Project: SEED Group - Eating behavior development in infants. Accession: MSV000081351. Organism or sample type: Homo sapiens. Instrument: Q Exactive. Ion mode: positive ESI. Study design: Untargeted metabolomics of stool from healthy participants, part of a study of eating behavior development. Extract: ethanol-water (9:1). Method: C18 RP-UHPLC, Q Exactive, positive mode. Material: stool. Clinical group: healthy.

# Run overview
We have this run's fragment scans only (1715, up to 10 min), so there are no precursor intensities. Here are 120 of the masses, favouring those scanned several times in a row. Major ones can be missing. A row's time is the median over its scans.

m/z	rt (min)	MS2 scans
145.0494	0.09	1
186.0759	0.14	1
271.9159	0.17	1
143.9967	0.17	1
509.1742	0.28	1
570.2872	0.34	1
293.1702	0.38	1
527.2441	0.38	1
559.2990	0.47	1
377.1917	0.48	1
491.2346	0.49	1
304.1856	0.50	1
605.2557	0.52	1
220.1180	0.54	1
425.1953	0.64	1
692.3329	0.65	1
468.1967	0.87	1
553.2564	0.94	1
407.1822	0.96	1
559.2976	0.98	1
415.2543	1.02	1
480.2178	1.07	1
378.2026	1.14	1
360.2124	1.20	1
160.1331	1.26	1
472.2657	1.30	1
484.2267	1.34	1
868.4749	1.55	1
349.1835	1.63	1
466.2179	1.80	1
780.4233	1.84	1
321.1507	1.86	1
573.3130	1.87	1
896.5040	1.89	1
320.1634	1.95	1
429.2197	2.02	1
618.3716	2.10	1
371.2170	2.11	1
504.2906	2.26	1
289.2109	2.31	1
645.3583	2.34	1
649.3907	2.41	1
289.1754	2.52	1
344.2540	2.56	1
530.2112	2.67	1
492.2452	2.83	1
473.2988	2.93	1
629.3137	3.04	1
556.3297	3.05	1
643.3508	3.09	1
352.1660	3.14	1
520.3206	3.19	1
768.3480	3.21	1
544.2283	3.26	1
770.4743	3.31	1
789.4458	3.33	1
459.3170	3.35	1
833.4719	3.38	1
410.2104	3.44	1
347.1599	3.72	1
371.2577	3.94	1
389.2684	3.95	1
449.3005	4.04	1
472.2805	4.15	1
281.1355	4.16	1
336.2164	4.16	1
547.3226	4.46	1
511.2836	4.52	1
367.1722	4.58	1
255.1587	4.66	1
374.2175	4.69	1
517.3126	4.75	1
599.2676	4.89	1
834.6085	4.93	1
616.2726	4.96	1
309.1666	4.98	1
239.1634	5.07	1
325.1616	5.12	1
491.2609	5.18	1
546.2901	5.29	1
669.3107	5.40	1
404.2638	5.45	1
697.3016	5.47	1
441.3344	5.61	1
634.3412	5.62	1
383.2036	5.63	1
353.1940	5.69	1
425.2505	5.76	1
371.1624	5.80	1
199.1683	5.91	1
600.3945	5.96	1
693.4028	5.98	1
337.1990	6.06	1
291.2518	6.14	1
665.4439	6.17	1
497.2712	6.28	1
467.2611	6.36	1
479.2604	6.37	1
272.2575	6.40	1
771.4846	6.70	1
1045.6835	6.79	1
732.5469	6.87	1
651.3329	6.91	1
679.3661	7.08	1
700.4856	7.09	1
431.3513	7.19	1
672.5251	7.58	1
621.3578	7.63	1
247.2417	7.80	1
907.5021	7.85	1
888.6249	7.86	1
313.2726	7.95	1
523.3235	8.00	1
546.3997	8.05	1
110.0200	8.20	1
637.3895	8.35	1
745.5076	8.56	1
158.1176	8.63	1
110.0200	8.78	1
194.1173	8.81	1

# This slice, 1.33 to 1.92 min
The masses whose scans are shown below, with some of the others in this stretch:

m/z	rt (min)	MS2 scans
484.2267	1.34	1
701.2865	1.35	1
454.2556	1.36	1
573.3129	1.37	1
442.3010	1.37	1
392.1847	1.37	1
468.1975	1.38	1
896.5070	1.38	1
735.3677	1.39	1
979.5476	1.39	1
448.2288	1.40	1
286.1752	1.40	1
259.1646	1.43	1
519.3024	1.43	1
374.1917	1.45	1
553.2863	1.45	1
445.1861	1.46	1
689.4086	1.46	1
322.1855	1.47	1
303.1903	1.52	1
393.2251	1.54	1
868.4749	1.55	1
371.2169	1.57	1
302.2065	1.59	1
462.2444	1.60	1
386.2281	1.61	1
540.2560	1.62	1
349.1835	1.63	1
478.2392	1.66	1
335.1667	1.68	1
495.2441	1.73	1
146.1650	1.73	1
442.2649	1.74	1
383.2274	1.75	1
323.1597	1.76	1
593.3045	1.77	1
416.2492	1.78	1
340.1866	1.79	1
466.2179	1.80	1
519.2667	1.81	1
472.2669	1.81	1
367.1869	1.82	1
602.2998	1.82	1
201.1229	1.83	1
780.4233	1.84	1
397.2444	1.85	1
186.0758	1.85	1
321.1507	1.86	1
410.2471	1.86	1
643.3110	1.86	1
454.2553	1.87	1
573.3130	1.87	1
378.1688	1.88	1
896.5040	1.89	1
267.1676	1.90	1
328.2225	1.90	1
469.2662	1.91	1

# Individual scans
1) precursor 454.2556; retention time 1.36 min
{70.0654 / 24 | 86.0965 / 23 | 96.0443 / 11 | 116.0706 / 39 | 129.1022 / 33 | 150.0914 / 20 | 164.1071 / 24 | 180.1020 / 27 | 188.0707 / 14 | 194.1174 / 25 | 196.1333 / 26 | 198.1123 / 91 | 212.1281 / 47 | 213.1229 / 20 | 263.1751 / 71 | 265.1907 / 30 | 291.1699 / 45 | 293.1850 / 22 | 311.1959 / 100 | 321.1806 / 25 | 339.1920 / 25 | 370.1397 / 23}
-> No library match. No formula scored well. Fragments with one fitting formula: 164.1071 C10H14NO+, 150.0914 C9H12NO+, 129.1022 C6H13N2O+, 116.0706 C5H10NO2+, 96.0443 C5H6NO+, 86.0965 C5H12N+, 70.0654 C4H8N+. Possible markers: 86.0965 (leucine or isoleucine immonium), 70.0654 (proline immonium).

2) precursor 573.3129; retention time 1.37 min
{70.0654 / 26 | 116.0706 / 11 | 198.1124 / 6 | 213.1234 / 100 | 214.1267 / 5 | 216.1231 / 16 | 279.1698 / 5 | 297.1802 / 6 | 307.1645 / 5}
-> Ion formula probably C26H45N4O10+. Estimated probability 0.88.
Annotated peaks:
  307.1645 = C16H23N2O4+
  297.1802 = C15H25N2O4+
  279.1698 = C15H23N2O3+
  216.1231 = C10H18NO4+
  213.1234 = C10H17N2O3+
  198.1124 = C10H16NO3+
  116.0706 = C5H10NO2+
  70.0654 = C4H8N+

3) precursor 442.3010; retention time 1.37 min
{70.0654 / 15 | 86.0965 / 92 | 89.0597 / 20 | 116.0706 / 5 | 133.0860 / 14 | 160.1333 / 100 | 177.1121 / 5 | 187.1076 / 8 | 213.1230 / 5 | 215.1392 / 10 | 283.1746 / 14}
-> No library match. Formula candidates: C20H44NO9+ 0.57. If C20H44NO9+: fragment formulas: 283.1746 C12H27O7+, 177.1121 C8H17O4+, 160.1333 C8H18NO2+, 133.0860 C6H13O3+, 89.0597 C4H9O2+.

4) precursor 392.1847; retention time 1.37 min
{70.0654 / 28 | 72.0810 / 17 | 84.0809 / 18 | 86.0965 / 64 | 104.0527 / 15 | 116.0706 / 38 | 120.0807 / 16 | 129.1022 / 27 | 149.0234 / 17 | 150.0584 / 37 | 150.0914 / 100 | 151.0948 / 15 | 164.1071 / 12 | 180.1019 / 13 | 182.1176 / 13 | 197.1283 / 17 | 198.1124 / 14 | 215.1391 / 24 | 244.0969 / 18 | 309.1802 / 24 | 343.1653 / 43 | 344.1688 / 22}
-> Ion C16H30N3O6S+, likely [M+H]+ of C16H29N3O6S; structure open. Estimated probability 0.84.
Candidates for C16H29N3O6S [M+H]+, with the chance of each:
  Glu-Leu-Met, CSCCC(NC(=O)C(CC(C)C)NC(=O)C(N)CCC(=O)O)C(=O)O (0.11)
  Leu-Glu-Met, CSCCC(NC(=O)C(CCC(=O)O)NC(=O)C(N)CC(C)C)C(=O)O (0.10)
  Glu-Ile-Met, CCC(C)C(NC(=O)C(N)CCC(=O)O)C(=O)NC(CCSC)C(=O)O (0.05)
  CSCCC(NC(=O)C(CC(C)C)NC(=O)CCC(N)C(=O)O)C(=O)O (in silico) (0.04)
  not listed (0.70)
Annotated peaks:
  309.1802 = C16H25N2O4+
  215.1391 = C10H19N2O3+
  198.1124 = C10H16NO3+
  197.1283 = C10H17N2O2+
  182.1176 = C10H16NO2+
  180.1019 = C10H14NO2+
  164.1071 = C10H14NO+
  150.0914 = C9H12NO+
  150.0584 = C5H12NO2S+
  149.0234 = C8H5O3+
  129.1022 = C6H13N2O+
  120.0807 = C8H10N+
  116.0706 = C5H10NO2+
  104.0527 = C4H10NS+
  86.0965 = C5H12N+
  84.0809 = C5H10N+
  72.0810 = C4H10N+
  70.0654 = C4H8N+

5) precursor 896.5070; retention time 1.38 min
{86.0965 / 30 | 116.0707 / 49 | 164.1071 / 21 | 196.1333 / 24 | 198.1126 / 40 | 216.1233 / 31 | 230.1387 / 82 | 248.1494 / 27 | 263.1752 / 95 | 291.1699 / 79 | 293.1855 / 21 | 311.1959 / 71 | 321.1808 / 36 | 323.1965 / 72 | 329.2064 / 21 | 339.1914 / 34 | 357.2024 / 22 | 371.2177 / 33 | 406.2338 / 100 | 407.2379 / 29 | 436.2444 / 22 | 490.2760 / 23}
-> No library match. No formula scored well. Fragments with one fitting formula: 164.1071 C10H14NO+, 116.0707 C5H10NO2+, 86.0965 C5H12N+. Possible markers: 86.0965 (leucine or isoleucine immonium).

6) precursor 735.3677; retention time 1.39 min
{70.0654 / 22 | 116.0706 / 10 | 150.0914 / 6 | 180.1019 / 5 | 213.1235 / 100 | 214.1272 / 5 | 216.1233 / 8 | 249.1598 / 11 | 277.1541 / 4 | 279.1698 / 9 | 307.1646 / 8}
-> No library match. No formula scored well. Fragments with one fitting formula: 150.0914 C9H12NO+, 116.0706 C5H10NO2+, 70.0654 C4H8N+. Possible markers: 70.0654 (proline immonium).

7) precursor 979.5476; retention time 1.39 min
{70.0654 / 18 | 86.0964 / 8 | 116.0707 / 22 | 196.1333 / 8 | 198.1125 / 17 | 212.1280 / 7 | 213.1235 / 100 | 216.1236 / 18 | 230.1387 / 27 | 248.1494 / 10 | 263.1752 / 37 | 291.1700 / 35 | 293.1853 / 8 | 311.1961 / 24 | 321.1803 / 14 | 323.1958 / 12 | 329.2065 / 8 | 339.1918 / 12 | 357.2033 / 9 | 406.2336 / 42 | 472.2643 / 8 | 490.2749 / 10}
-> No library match. No formula scored well. Fragments with one fitting formula: 116.0707 C5H10NO2+, 86.0964 C5H12N+, 70.0654 C4H8N+. Possible markers: 70.0654 (proline immonium).

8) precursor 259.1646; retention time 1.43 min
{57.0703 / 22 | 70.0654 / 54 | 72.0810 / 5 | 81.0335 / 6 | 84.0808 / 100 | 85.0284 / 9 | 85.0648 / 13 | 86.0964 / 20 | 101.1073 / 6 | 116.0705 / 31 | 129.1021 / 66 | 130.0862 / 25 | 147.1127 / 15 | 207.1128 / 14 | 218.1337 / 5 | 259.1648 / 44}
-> Ion C12H23N2O4+, likely [M+H]+ of C12H22N2O4; structure open. Estimated probability 0.96.
Annotated peaks:
  259.1648 = C12H23N2O4+ (precursor)
  207.1128 = C11H15N2O2+
  147.1127 = C6H15N2O2+
  130.0862 = C6H12NO2+
  129.1021 = C6H13N2O+
  116.0705 = C5H10NO2+
  101.1073 = C5H13N2+
  86.0964 = C5H12N+
  85.0648 = C5H9O+
  85.0284 = C4H5O2+
  84.0808 = C5H10N+
  81.0335 = C5H5O+
  72.0810 = C4H10N+
  70.0654 = C4H8N+
  57.0703 = C4H9+

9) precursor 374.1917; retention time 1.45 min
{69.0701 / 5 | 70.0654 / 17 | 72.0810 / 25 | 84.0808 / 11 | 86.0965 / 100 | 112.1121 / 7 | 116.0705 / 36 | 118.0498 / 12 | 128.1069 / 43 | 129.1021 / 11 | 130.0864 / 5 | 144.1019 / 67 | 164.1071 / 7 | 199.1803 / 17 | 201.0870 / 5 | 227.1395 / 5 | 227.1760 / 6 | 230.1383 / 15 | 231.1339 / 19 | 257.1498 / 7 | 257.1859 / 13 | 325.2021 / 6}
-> Ion C16H28N3O7+, likely [M+H]+ of C16H27N3O7; structure open. Estimated probability 0.97.
Annotated peaks:
  257.1859 = C13H25N2O3+
  257.1498 = C12H21N2O4+
  231.1339 = C10H19N2O4+
  230.1383 = C11H20NO4+
  227.1760 = C12H23N2O2+
  227.1395 = C11H19N2O3+
  201.0870 = C8H13N2O4+
  199.1803 = C11H23N2O+
  164.1071 = C10H14NO+
  144.1019 = C7H14NO2+
  130.0864 = C6H12NO2+
  129.1021 = C6H13N2O+
  128.1069 = C7H14NO+
  118.0498 = C4H8NO3+
  116.0705 = C5H10NO2+
  112.1121 = C7H14N+
  86.0965 = C5H12N+
  84.0808 = C5H10N+
  72.0810 = C4H10N+
  70.0654 = C4H8N+
  69.0701 = C5H9+

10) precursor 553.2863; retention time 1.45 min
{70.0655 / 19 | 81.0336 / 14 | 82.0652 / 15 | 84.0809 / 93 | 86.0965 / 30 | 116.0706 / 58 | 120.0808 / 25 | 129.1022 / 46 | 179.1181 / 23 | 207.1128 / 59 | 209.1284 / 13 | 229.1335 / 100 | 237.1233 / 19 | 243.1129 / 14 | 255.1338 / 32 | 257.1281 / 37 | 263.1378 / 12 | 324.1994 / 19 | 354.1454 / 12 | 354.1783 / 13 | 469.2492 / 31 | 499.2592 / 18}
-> Ion C26H41N4O9+, likely [M+H]+ of C26H40N4O9; structure open. Estimated probability 0.98.
Candidates for C26H40N4O9 [M+H]+, with the chance of each:
  NCCCCC(NCC(=O)C(O)C(O)C(O)CO)C(=O)NC(Cc1ccccc1)C(=O)N1CCCC1C(=O)O (in silico) (0.13)
  NC(CCCCNCC(=O)C(O)C(O)C(O)CO)C(=O)NC(Cc1ccccc1)C(=O)N1CCCC1C(=O)O (in silico) (0.03)
  not listed (0.84)
Annotated peaks:
  354.1783 = C17H26N2O6+•
  263.1378 = C14H19N2O3+
  257.1281 = C15H17N2O2+
  255.1338 = C12H19N2O4+
  243.1129 = C14H15N2O2+
  237.1233 = C12H17N2O3+
  229.1335 = C14H17N2O+
  209.1284 = C11H17N2O2+
  207.1128 = C11H15N2O2+
  179.1181 = C10H15N2O+
  129.1022 = C6H13N2O+
  120.0808 = C8H10N+
  116.0706 = C5H10NO2+
  86.0965 = C5H12N+
  84.0809 = C5H10N+
  82.0652 = C5H8N+
  81.0336 = C5H5O+
  70.0655 = C4H8N+

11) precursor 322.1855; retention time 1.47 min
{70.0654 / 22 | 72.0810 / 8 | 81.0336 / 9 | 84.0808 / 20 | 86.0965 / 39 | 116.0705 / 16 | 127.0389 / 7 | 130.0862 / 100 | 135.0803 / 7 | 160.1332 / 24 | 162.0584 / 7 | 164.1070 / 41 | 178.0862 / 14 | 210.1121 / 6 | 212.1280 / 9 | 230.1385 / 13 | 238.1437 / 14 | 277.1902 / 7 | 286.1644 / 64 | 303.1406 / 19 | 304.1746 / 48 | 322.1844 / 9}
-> Ion C14H28NO7+, likely [M+H]+ of C14H27NO7; structure open. Estimated probability 0.95.
Annotated peaks:
  322.1844 = C14H28NO7+ (precursor)
  304.1746 = C14H26NO6+
  286.1644 = C14H24NO5+
  238.1437 = C13H20NO3+
  230.1385 = C11H20NO4+
  212.1280 = C11H18NO3+
  210.1121 = C11H16NO3+
  164.1070 = C10H14NO+
  160.1332 = C8H18NO2+
  135.0803 = C9H11O+
  130.0862 = C6H12NO2+
  127.0389 = C6H7O3+
  116.0705 = C5H10NO2+
  86.0965 = C5H12N+
  84.0808 = C5H10N+
  81.0336 = C5H5O+
  72.0810 = C4H10N+
  70.0654 = C4H8N+

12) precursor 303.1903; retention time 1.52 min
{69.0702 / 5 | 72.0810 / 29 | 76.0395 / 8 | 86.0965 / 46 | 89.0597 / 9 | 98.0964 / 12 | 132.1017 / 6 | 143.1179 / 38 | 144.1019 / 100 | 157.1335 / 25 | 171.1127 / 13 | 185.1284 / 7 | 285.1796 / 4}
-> Ion C14H27N2O5+, likely [M+H]+ of C14H26N2O5; structure open. Estimated probability 0.90. Class: Carboxylic acids and derivatives.
Annotated peaks:
  285.1796 = C14H25N2O4+
  185.1284 = C9H17N2O2+
  171.1127 = C8H15N2O2+
  157.1335 = C8H17N2O+
  144.1019 = C7H14NO2+
  143.1179 = C7H15N2O+
  132.1017 = C6H14NO2+
  98.0964 = C6H12N+
  89.0597 = C4H9O2+
  86.0965 = C5H12N+
  76.0395 = C2H6NO2+
  72.0810 = C4H10N+
  69.0702 = C5H9+

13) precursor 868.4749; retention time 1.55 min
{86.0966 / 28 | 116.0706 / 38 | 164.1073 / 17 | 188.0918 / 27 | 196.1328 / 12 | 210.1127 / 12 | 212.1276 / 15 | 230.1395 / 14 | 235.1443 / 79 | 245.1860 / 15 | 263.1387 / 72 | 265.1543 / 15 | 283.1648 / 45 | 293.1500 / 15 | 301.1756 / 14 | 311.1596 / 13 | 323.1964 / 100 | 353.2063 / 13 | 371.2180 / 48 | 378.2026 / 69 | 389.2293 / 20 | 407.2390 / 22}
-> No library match. No formula scored well. Fragments with one fitting formula: 164.1073 C10H14NO+, 116.0706 C5H10NO2+, 86.0966 C5H12N+. Possible markers: 86.0966 (leucine or isoleucine immonium).

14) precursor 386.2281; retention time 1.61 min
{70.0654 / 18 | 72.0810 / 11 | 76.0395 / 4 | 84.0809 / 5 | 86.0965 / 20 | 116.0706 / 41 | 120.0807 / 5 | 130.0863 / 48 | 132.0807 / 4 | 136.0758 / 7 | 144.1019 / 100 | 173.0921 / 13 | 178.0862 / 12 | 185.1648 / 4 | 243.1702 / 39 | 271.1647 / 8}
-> Ion C18H32N3O6+, likely [M+H]+ of C18H31N3O6; structure open. Estimated probability 0.98.
Annotated peaks:
  271.1647 = C13H23N2O4+
  243.1702 = C12H23N2O3+
  185.1648 = C10H21N2O+
  178.0862 = C10H12NO2+
  173.0921 = C7H13N2O3+
  144.1019 = C7H14NO2+
  136.0758 = C8H10NO+
  132.0807 = C9H10N+
  130.0863 = C6H12NO2+
  120.0807 = C8H10N+
  116.0706 = C5H10NO2+
  86.0965 = C5H12N+
  84.0809 = C5H10N+
  76.0395 = C2H6NO2+
  72.0810 = C4H10N+
  70.0654 = C4H8N+

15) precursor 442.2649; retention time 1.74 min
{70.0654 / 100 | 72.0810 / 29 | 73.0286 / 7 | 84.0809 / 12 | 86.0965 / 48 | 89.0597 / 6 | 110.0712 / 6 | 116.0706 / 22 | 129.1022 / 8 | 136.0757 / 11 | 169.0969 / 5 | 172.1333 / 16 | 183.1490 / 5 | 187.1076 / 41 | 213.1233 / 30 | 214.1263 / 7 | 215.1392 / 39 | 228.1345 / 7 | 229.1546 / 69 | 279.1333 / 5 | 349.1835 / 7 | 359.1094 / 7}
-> Ion formula probably C20H36N5O6+. Another ion of the same compound would help confirm this. Estimated probability 0.57.
Annotated peaks:
  279.1333 = C14H19N2O4+
  229.1546 = C11H21N2O3+
  228.1345 = C10H18N3O3+
  215.1392 = C10H19N2O3+
  213.1233 = C10H17N2O3+
  187.1076 = C8H15N2O3+
  183.1490 = C10H19N2O+
  172.1333 = C9H18NO2+
  169.0969 = C8H13N2O2+
  136.0757 = C8H10NO+
  129.1022 = C6H13N2O+
  116.0706 = C5H10NO2+
  110.0712 = C5H8N3+
  89.0597 = C4H9O2+
  86.0965 = C5H12N+
  84.0809 = C5H10N+
  73.0286 = C3H5O2+
  72.0810 = C4H10N+
  70.0654 = C4H8N+

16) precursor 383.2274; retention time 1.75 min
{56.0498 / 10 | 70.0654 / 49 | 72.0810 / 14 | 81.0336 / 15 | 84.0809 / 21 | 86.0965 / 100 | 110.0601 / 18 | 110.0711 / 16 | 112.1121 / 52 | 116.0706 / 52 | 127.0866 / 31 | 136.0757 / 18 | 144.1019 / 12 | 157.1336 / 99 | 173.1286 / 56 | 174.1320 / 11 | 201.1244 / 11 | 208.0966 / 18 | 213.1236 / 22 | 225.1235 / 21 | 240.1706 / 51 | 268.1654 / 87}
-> Ion C18H31N4O5+, likely [M+H]+ of C18H30N4O5; structure open. Estimated probability 0.78.
Annotated peaks:
  268.1654 = C13H22N3O3+
  240.1706 = C12H22N3O2+
  225.1235 = C11H17N2O3+
  213.1236 = C10H17N2O3+
  208.0966 = C11H14NO3+
  173.1286 = C8H17N2O2+
  157.1336 = C8H17N2O+
  144.1019 = C7H14NO2+
  136.0757 = C8H10NO+
  127.0866 = C6H11N2O+
  116.0706 = C5H10NO2+
  112.1121 = C7H14N+
  110.0711 = C5H8N3+
  110.0601 = C6H8NO+
  86.0965 = C5H12N+
  84.0809 = C5H10N+
  81.0336 = C5H5O+
  72.0810 = C4H10N+
  70.0654 = C4H8N+
  56.0498 = C3H6N+

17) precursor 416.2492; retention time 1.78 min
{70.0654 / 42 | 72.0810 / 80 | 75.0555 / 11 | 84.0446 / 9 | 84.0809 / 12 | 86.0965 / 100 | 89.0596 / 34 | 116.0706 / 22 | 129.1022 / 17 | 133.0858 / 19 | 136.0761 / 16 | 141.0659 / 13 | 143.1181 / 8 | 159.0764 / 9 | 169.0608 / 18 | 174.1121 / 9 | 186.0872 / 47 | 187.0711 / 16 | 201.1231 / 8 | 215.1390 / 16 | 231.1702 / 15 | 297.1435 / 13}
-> Ion C18H34N5O6+, likely [M+H]+ of C18H33N5O6; structure open. Estimated probability 0.95.
Annotated peaks:
  297.1435 = C14H21N2O5+
  231.1702 = C11H23N2O3+
  215.1390 = C10H19N2O3+
  201.1231 = C9H17N2O3+
  187.0711 = C7H11N2O4+
  186.0872 = C7H12N3O3+
  174.1121 = C8H16NO3+
  169.0608 = C7H9N2O3+
  159.0764 = C6H11N2O3+
  143.1181 = C7H15N2O+
  141.0659 = C6H9N2O2+
  136.0761 = C8H10NO+
  133.0858 = C6H13O3+
  129.1022 = C6H13N2O+
  116.0706 = C5H10NO2+
  89.0596 = C4H9O2+
  86.0965 = C5H12N+
  84.0809 = C5H10N+
  84.0446 = C4H6NO+
  75.0555 = C2H7N2O+
  72.0810 = C4H10N+
  70.0654 = C4H8N+

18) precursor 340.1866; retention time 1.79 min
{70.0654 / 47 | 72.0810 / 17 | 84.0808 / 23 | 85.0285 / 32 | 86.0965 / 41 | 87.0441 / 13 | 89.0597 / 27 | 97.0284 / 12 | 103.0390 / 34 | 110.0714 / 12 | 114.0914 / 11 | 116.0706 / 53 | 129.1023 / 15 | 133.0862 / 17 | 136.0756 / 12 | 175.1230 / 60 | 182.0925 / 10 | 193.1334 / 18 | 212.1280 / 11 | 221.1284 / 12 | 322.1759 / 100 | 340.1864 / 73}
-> Ion formula probably C16H26N3O5+. Estimated probability 0.79.
Candidates for C16H25N3O5 [M+H]+, with the chance of each:
  CCC(C)C(NC(=O)C1CCC(=O)N1)C(=O)N1CCCC1C(=O)O (0.14)
  CC(C)CC(NC(=O)C1CCC(=O)N1)C(=O)N1CCCC1C(=O)O (0.07)
  not listed (0.79)
Annotated peaks:
  340.1864 = C16H26N3O5+ (precursor)
  322.1759 = C16H24N3O4+
  221.1284 = C12H17N2O2+
  212.1280 = C11H18NO3+
  193.1334 = C11H17N2O+
  182.0925 = C8H12N3O2+
  175.1230 = C11H15N2+
  136.0756 = C8H10NO+
  133.0862 = C6H13O3+
  129.1023 = C6H13N2O+
  116.0706 = C5H10NO2+
  114.0914 = C6H12NO+
  110.0714 = C5H8N3+
  103.0390 = C4H7O3+
  97.0284 = C5H5O2+
  89.0597 = C4H9O2+
  87.0441 = C4H7O2+
  86.0965 = C5H12N+
  85.0285 = C4H5O2+
  84.0808 = C5H10N+
  72.0810 = C4H10N+
  70.0654 = C4H8N+

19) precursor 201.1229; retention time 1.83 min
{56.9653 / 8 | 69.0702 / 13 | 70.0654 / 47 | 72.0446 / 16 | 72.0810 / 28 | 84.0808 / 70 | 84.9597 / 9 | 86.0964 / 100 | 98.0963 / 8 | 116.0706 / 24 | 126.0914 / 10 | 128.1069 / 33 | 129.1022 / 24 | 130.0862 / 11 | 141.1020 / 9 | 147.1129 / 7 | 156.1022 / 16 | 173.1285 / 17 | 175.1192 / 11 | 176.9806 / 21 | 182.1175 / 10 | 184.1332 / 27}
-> Ion formula C9H17N2O3+; adduct and structure open. Possibly formed in the source. Estimated probability 0.96.
Annotated peaks:
  173.1285 = C8H17N2O2+
  156.1022 = C8H14NO2+
  147.1129 = C6H15N2O2+
  141.1020 = C7H13N2O+
  130.0862 = C6H12NO2+
  129.1022 = C6H13N2O+
  128.1069 = C7H14NO+
  126.0914 = C7H12NO+
  116.0706 = C5H10NO2+
  98.0963 = C6H12N+
  86.0964 = C5H12N+
  84.0808 = C5H10N+
  72.0810 = C4H10N+
  72.0446 = C3H6NO+
  70.0654 = C4H8N+
  69.0702 = C5H9+

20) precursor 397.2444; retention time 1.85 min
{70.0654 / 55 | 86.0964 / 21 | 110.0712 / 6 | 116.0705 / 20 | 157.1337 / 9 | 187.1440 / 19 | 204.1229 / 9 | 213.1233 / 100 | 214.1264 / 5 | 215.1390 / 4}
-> Ion C19H33N4O5+, likely [M+H]+ of C19H32N4O5; structure open. Estimated probability 0.95.
Candidates for C19H32N4O5 [M+H]+, with the chance of each:
  CC(C)CC(NC(=O)C(C)N)C(=O)N1CCCC1C(=O)N1CCCC1C(=O)O (in silico) (0.09)
  CCC(C)C(NC(=O)C(C)N)C(=O)N1CCCC1C(=O)N1CCCC1C(=O)O (in silico) (0.07)
  CC(C)CC(N)C(=O)NC(C)C(=O)N1CCCC1C(=O)N1CCCC1C(=O)O (in silico) (0.03)
  not listed (0.81)
Annotated peaks:
  215.1390 = C10H19N2O3+
  213.1233 = C10H17N2O3+
  204.1229 = C9H18NO4+
  187.1440 = C9H19N2O2+
  157.1337 = C8H17N2O+
  116.0705 = C5H10NO2+
  110.0712 = C5H8N3+
  86.0964 = C5H12N+
  70.0654 = C4H8N+

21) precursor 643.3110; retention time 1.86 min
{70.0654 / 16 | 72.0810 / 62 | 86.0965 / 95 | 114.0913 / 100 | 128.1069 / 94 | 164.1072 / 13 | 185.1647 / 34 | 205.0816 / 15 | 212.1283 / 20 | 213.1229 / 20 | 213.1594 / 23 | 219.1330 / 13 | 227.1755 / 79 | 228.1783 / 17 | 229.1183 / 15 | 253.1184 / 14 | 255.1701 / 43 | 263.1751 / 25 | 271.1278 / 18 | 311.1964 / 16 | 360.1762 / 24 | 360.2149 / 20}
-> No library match. No formula scored well. Fragments with one fitting formula: 164.1072 C10H14NO+, 128.1069 C7H14NO+, 114.0913 C6H12NO+, 86.0965 C5H12N+, 72.0810 C4H10N+, 70.0654 C4H8N+. Possible markers: 86.0965 (leucine or isoleucine immonium), 70.0654 (proline immonium).

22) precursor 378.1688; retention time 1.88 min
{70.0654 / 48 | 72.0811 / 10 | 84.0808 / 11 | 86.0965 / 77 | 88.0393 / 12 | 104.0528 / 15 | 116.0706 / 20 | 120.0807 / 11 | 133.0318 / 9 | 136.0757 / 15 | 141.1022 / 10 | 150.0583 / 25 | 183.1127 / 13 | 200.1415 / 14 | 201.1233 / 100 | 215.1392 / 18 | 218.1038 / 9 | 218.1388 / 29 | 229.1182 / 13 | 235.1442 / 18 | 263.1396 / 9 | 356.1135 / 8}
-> Ion C15H28N3O6S+, likely [M+H]+ of C15H27N3O6S; structure open. Estimated probability 0.87.
Candidates for C15H27N3O6S [M+H]+, with the chance of each:
  Asp-Leu-Met, CSCCC(NC(=O)C(CC(C)C)NC(=O)C(N)CC(=O)O)C(=O)O (0.10)
  not listed (0.90)
Annotated peaks:
  263.1396 = C14H19N2O3+
  235.1442 = C13H19N2O2+
  229.1182 = C10H17N2O4+
  218.1388 = C10H20NO4+
  215.1392 = C10H19N2O3+
  201.1233 = C9H17N2O3+
  183.1127 = C9H15N2O2+
  150.0583 = C5H12NO2S+
  141.1022 = C7H13N2O+
  136.0757 = C8H10NO+
  133.0318 = C5H9O2S+
  120.0807 = C8H10N+
  116.0706 = C5H10NO2+
  104.0528 = C4H10NS+
  88.0393 = C3H6NO2+
  86.0965 = C5H12N+
  84.0808 = C5H10N+
  72.0811 = C4H10N+
  70.0654 = C4H8N+

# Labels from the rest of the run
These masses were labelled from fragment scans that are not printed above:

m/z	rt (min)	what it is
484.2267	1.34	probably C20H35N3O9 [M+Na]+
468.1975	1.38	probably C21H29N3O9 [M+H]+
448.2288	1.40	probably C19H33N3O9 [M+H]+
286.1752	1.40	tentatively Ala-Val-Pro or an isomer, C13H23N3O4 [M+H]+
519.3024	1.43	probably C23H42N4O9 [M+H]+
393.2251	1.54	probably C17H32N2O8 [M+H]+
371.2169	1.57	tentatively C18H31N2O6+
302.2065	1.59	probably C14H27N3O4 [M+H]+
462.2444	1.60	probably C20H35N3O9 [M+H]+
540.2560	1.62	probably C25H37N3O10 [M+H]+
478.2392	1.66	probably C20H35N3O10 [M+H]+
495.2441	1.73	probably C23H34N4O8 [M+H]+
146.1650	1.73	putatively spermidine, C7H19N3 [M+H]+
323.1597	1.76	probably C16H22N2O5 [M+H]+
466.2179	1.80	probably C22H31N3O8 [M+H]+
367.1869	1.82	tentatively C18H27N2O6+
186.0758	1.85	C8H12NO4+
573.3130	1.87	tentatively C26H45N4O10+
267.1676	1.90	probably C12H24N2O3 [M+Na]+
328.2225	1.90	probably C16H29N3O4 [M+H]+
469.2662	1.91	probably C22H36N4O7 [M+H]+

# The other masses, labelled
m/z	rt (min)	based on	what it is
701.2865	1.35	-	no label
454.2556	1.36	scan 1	no label
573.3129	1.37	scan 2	tentatively C26H45N4O10+
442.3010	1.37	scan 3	no label
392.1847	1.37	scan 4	probably C16H29N3O6S [M+H]+
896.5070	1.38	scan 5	no label
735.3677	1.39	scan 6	no label
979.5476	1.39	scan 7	no label
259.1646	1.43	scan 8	probably C12H22N2O4 [M+H]+
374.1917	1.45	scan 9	probably C16H27N3O7 [M+H]+
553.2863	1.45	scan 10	probably C26H40N4O9 [M+H]+
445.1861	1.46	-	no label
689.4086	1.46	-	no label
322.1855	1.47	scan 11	probably C14H27NO7 [M+H]+
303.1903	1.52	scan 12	probably C14H26N2O5 [M+H]+
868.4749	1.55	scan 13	no label
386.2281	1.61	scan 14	probably C18H31N3O6 [M+H]+
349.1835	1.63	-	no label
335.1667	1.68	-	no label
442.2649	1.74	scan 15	tentatively C20H36N5O6+
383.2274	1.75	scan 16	probably C18H30N4O5 [M+H]+
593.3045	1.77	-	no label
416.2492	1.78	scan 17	probably C18H33N5O6 [M+H]+
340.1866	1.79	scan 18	tentatively C16H26N3O5+
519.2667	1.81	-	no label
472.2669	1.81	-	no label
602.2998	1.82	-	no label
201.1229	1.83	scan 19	C9H17N2O3+
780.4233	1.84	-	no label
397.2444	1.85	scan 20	probably C19H32N4O5 [M+H]+
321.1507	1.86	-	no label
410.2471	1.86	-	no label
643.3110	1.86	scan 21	no label
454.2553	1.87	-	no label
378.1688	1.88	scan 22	probably C15H27N3O6S [M+H]+
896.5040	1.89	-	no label